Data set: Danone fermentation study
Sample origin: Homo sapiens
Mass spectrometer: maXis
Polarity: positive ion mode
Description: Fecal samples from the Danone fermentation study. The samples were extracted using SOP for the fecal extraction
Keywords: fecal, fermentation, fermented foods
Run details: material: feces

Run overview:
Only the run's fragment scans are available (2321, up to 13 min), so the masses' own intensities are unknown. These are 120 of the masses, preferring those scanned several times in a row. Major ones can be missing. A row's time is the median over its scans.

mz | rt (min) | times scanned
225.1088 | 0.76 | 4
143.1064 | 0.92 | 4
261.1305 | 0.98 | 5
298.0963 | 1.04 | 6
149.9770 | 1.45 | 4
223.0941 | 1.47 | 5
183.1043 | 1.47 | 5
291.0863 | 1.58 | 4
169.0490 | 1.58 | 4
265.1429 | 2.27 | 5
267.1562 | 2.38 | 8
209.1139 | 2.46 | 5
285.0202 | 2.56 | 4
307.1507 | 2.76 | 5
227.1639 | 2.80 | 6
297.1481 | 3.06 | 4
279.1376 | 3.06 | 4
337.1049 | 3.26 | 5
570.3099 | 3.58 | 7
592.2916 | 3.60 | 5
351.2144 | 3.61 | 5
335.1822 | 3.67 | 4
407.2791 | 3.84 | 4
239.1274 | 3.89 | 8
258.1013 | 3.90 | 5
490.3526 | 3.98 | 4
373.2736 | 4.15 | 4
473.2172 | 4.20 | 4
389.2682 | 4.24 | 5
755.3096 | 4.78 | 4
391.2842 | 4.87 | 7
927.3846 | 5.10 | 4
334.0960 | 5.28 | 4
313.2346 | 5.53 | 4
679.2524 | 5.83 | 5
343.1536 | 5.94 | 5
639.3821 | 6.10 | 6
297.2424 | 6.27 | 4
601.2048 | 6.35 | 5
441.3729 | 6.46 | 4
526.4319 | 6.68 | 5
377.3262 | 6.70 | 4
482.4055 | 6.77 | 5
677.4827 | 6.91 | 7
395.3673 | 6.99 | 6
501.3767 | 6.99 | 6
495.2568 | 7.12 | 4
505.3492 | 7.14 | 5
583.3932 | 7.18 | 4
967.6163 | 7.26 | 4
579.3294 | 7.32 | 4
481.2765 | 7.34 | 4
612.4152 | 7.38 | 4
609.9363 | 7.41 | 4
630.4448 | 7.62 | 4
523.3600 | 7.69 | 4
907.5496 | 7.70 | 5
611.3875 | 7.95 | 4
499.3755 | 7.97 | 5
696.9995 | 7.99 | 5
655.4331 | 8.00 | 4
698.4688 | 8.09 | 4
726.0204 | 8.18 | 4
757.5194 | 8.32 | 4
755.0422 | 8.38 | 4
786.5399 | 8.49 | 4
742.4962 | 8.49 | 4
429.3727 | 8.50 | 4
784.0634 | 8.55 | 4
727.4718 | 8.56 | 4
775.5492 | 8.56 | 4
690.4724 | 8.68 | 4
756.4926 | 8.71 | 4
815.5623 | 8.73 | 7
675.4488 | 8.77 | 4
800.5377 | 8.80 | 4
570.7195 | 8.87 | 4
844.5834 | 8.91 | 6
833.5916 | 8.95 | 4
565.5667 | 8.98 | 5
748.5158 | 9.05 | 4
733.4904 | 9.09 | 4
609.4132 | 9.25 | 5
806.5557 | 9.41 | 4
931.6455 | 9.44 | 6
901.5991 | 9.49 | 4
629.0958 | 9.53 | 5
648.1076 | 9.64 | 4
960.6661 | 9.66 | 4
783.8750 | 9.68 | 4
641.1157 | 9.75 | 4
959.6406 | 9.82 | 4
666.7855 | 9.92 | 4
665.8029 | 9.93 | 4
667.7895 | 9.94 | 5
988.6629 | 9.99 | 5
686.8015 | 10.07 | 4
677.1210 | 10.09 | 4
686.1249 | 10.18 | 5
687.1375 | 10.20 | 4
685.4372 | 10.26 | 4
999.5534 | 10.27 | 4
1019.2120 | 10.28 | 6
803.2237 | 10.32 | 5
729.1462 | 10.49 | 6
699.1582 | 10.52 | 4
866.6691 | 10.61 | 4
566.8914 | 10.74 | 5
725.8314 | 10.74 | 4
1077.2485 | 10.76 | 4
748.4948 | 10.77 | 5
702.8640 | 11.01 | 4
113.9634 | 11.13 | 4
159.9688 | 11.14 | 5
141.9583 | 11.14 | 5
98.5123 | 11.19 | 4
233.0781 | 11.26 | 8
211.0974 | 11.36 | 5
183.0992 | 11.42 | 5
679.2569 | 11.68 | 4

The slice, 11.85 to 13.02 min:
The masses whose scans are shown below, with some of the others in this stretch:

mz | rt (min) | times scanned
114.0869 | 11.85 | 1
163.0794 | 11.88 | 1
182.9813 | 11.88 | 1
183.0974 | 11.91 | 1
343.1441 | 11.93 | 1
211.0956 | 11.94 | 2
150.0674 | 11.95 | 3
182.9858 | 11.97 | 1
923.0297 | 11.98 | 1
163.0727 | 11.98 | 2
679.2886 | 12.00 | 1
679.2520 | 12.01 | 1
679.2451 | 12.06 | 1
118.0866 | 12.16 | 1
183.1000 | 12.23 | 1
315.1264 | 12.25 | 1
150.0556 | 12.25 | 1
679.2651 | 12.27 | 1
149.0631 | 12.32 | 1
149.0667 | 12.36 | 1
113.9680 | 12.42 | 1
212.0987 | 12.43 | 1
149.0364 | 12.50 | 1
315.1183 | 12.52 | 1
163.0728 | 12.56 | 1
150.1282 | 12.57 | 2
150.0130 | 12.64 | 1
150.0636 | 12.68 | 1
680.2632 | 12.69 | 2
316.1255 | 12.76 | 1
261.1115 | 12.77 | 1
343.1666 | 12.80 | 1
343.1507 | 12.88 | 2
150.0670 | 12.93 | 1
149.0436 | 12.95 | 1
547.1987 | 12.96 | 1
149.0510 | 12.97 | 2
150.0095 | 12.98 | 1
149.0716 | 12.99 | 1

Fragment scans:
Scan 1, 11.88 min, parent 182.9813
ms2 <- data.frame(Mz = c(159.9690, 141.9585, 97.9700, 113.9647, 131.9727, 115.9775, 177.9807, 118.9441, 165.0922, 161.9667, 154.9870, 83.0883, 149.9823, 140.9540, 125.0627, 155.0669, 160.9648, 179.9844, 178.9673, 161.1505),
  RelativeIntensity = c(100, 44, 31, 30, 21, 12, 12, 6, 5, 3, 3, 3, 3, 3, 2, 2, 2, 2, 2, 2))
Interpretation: Likely inorganic or metal-containing ion.

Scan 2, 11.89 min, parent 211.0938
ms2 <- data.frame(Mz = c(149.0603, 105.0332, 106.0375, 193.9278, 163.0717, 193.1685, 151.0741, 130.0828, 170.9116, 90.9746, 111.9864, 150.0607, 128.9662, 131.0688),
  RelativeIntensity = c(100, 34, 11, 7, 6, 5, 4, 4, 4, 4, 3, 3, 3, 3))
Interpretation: Best ion formula, uncertain: C9H16NaO4+. A better scan would help confirm this.

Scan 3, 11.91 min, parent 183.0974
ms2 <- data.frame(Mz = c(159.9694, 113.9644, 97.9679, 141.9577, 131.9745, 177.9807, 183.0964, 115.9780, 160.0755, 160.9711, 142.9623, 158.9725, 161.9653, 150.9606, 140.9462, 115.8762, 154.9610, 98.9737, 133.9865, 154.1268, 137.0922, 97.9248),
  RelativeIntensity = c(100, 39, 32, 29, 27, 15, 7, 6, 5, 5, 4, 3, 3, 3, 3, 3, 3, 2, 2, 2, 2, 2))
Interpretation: Likely inorganic or metal-containing ion.

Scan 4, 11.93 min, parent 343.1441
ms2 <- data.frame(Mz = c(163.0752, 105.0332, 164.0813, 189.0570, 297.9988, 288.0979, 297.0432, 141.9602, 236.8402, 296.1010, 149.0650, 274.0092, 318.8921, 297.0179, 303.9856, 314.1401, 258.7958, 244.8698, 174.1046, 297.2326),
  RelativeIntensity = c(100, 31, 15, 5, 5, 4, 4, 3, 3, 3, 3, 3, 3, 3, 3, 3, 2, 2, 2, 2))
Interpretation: Best ion formula, uncertain: C19H20FN2O3+. Another ion of the same compound would help confirm this.
Peak assignments: 105.0332 C7H5O+ | 163.0752 C10H11O2+

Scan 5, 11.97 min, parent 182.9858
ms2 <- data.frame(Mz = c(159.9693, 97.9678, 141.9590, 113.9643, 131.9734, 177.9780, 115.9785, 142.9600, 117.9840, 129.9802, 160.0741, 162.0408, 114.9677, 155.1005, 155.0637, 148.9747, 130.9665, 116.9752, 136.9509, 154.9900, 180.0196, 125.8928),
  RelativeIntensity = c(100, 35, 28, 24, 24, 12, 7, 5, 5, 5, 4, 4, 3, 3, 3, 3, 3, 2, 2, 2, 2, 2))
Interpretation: Likely inorganic or metal-containing ion.

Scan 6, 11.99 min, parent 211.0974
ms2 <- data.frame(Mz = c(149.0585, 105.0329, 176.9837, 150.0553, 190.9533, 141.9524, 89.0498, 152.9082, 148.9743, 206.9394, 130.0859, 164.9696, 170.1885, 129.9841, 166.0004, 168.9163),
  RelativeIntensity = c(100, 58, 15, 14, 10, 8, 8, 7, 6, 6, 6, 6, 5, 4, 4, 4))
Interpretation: Likely 2-(2-Hydroxyethoxy)ethyl benzoate, O=C(OCCOCCO)c1ccccc1 (C11H14O4, [M+H]+). Class: Benzene and substituted derivatives. A better scan would help confirm this.
Peak assignments: 105.0329 C7H5O+ benzoyl | 149.0585 C9H9O2+ (loss of C2H6O2)
Possible structures for C11H14O4 [M+H]+ (probability): 0.75 2-(2-Hydroxyethoxy)ethyl benzoate, O=C(OCCOCCO)c1ccccc1 | 0.25 none of these

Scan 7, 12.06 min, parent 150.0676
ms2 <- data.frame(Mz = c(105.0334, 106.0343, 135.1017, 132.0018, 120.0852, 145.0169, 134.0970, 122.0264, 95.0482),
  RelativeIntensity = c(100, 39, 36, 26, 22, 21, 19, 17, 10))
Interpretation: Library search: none. No confident formula.

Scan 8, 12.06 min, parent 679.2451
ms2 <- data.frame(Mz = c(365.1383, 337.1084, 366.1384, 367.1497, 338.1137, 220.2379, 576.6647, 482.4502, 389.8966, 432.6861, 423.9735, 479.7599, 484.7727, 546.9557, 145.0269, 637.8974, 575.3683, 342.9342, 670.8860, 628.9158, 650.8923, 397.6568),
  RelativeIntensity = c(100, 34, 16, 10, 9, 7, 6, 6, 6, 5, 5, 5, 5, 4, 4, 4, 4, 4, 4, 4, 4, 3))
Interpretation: Best ion formula, uncertain: C35H35N8O5S+. A better scan would help confirm this.
Possible structures for C35H34N8O5S [M+H]+ (probability): 0.14 [C-]#[N+]C(=Cc1cc2c(s1)-c1ccc(N(C)CCOC(=O)NCc3ccc(COc4nc(N)nc5nc[nH]c45)cc3)cc1C2(C)C)C(=O)OC | 0.08 COC(=O)C(C#N)=Cc1cc2c(s1)-c1ccc(N(C)CCOC(=O)NCc3ccc(COc4nc(N)nc5nc[nH]c45)cc3)cc1C2(C)C | 0.78 none of these

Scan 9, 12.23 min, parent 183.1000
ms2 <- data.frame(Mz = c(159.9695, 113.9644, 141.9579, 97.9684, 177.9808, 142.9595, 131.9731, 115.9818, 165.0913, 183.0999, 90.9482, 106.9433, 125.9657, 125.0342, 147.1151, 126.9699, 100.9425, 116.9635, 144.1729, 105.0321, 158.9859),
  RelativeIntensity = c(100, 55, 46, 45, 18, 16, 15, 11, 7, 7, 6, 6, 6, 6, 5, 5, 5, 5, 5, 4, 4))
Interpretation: Likely inorganic or metal-containing ion.

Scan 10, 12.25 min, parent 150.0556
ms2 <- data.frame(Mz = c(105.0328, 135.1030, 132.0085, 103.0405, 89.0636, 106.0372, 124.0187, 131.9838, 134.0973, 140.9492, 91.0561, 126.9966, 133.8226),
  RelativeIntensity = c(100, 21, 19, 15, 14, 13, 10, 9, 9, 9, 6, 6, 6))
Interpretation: Best ion formula, uncertain: C8H8NO2+. A better scan would help confirm this.
Peak assignments: 105.0328 C7H5O+ (loss of CH3NO)

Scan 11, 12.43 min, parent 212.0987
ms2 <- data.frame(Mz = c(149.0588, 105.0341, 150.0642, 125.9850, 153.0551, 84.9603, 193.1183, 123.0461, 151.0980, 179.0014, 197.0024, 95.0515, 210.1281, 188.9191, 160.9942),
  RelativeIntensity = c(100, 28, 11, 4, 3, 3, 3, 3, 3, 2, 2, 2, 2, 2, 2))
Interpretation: Likely 2-(2-Hydroxyethoxy)ethyl benzoate, O=C(OCCOCCO)c1ccccc1 (C11H14O4, [M+H]+). Class: Benzene and substituted derivatives. What was isolated is the M+1 isotope of that ion.

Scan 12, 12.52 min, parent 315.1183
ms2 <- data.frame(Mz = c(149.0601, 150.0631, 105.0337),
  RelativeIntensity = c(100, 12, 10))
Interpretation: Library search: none. Ranked ion formulas (unconfirmed): C13H19N2O7+, score 0.36.

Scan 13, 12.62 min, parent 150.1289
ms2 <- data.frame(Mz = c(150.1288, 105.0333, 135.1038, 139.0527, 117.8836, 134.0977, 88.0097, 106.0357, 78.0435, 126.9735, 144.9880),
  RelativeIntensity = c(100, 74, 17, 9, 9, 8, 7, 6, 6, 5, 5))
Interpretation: Best ion formula, uncertain: C10H16N+.

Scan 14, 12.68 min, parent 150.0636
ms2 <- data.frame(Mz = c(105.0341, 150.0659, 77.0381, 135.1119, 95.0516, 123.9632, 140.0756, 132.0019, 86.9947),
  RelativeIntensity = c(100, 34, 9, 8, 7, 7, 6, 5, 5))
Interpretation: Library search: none. No confident formula.

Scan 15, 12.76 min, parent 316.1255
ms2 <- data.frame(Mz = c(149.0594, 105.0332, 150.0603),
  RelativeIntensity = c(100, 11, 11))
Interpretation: Likely Diethylene glycol dibenzoate, O=C(OCCOCCOC(=O)c1ccccc1)c1ccccc1 (C18H18O5, [M+H]+). What was isolated is the M+1 isotope of that ion.

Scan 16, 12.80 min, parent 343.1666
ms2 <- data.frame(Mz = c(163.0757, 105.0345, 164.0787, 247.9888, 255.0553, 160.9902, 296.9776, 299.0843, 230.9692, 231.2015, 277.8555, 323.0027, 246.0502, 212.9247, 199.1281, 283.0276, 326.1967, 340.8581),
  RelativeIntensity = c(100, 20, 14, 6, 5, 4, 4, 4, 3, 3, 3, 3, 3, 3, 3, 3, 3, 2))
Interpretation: C19H23N2O4+; most likely C19H22N2O4 as [M+H]+. No structure assigned. A better scan would help confirm this.
Peak assignments: 163.0757 C10H11O2+

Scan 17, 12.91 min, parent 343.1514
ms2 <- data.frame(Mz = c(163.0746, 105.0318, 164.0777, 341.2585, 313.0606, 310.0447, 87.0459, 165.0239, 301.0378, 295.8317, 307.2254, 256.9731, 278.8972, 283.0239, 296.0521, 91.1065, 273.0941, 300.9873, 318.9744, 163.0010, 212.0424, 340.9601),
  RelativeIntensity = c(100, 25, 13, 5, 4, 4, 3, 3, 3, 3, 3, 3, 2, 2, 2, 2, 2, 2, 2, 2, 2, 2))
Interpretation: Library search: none. No confident formula.

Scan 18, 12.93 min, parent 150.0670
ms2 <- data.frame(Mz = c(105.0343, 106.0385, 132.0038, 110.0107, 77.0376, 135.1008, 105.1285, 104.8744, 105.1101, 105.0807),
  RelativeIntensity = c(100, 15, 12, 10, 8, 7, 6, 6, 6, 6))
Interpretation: Best ion formula, uncertain: C7H8N3O+. A better scan would help confirm this.

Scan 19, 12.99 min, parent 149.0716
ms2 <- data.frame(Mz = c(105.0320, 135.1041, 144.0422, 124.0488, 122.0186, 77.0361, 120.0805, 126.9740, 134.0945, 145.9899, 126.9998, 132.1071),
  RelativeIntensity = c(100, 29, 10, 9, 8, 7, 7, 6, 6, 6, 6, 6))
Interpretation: Best ion formula, uncertain: C8H9N2O+. A better scan would help confirm this.

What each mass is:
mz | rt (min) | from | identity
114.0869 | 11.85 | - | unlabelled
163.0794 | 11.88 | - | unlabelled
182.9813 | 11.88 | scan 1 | probably an inorganic or metal-containing ion
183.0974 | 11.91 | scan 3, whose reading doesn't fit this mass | unlabelled
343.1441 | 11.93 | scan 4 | tentatively C19H20FN2O3+
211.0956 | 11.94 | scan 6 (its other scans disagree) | likely 2-(2-Hydroxyethoxy)ethyl benzoate, C11H14O4 [M+H]+, usually a lab contaminant
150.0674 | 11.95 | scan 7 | unlabelled
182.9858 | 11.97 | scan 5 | probably an inorganic or metal-containing ion
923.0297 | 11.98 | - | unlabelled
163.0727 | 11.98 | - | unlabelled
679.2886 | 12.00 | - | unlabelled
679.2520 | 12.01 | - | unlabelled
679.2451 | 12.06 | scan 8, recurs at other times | tentatively C35H35N8O5S+ (perhaps background, or a peak's tail)
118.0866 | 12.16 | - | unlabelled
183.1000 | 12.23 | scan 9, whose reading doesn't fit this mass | unlabelled
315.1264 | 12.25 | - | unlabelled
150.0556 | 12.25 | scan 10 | tentatively C8H8NO2+
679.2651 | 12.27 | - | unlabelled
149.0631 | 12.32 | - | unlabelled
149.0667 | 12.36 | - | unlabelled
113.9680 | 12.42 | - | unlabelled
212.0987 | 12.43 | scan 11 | perhaps an isotope peak of C11H15O4+
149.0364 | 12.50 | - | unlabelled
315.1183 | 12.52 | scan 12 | unlabelled
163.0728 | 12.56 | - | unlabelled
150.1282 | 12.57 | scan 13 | tentatively C10H16N+
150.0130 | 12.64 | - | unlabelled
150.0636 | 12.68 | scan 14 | unlabelled
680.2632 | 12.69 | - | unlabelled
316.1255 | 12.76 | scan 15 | perhaps an isotope peak of C18H19O5+
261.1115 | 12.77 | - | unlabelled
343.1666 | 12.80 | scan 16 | probably C19H22N2O4 [M+H]+
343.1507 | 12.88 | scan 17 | unlabelled
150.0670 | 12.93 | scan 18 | tentatively C7H8N3O+
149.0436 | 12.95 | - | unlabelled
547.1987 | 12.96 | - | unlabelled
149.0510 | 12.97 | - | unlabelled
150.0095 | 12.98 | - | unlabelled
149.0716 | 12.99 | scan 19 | tentatively C8H9N2O+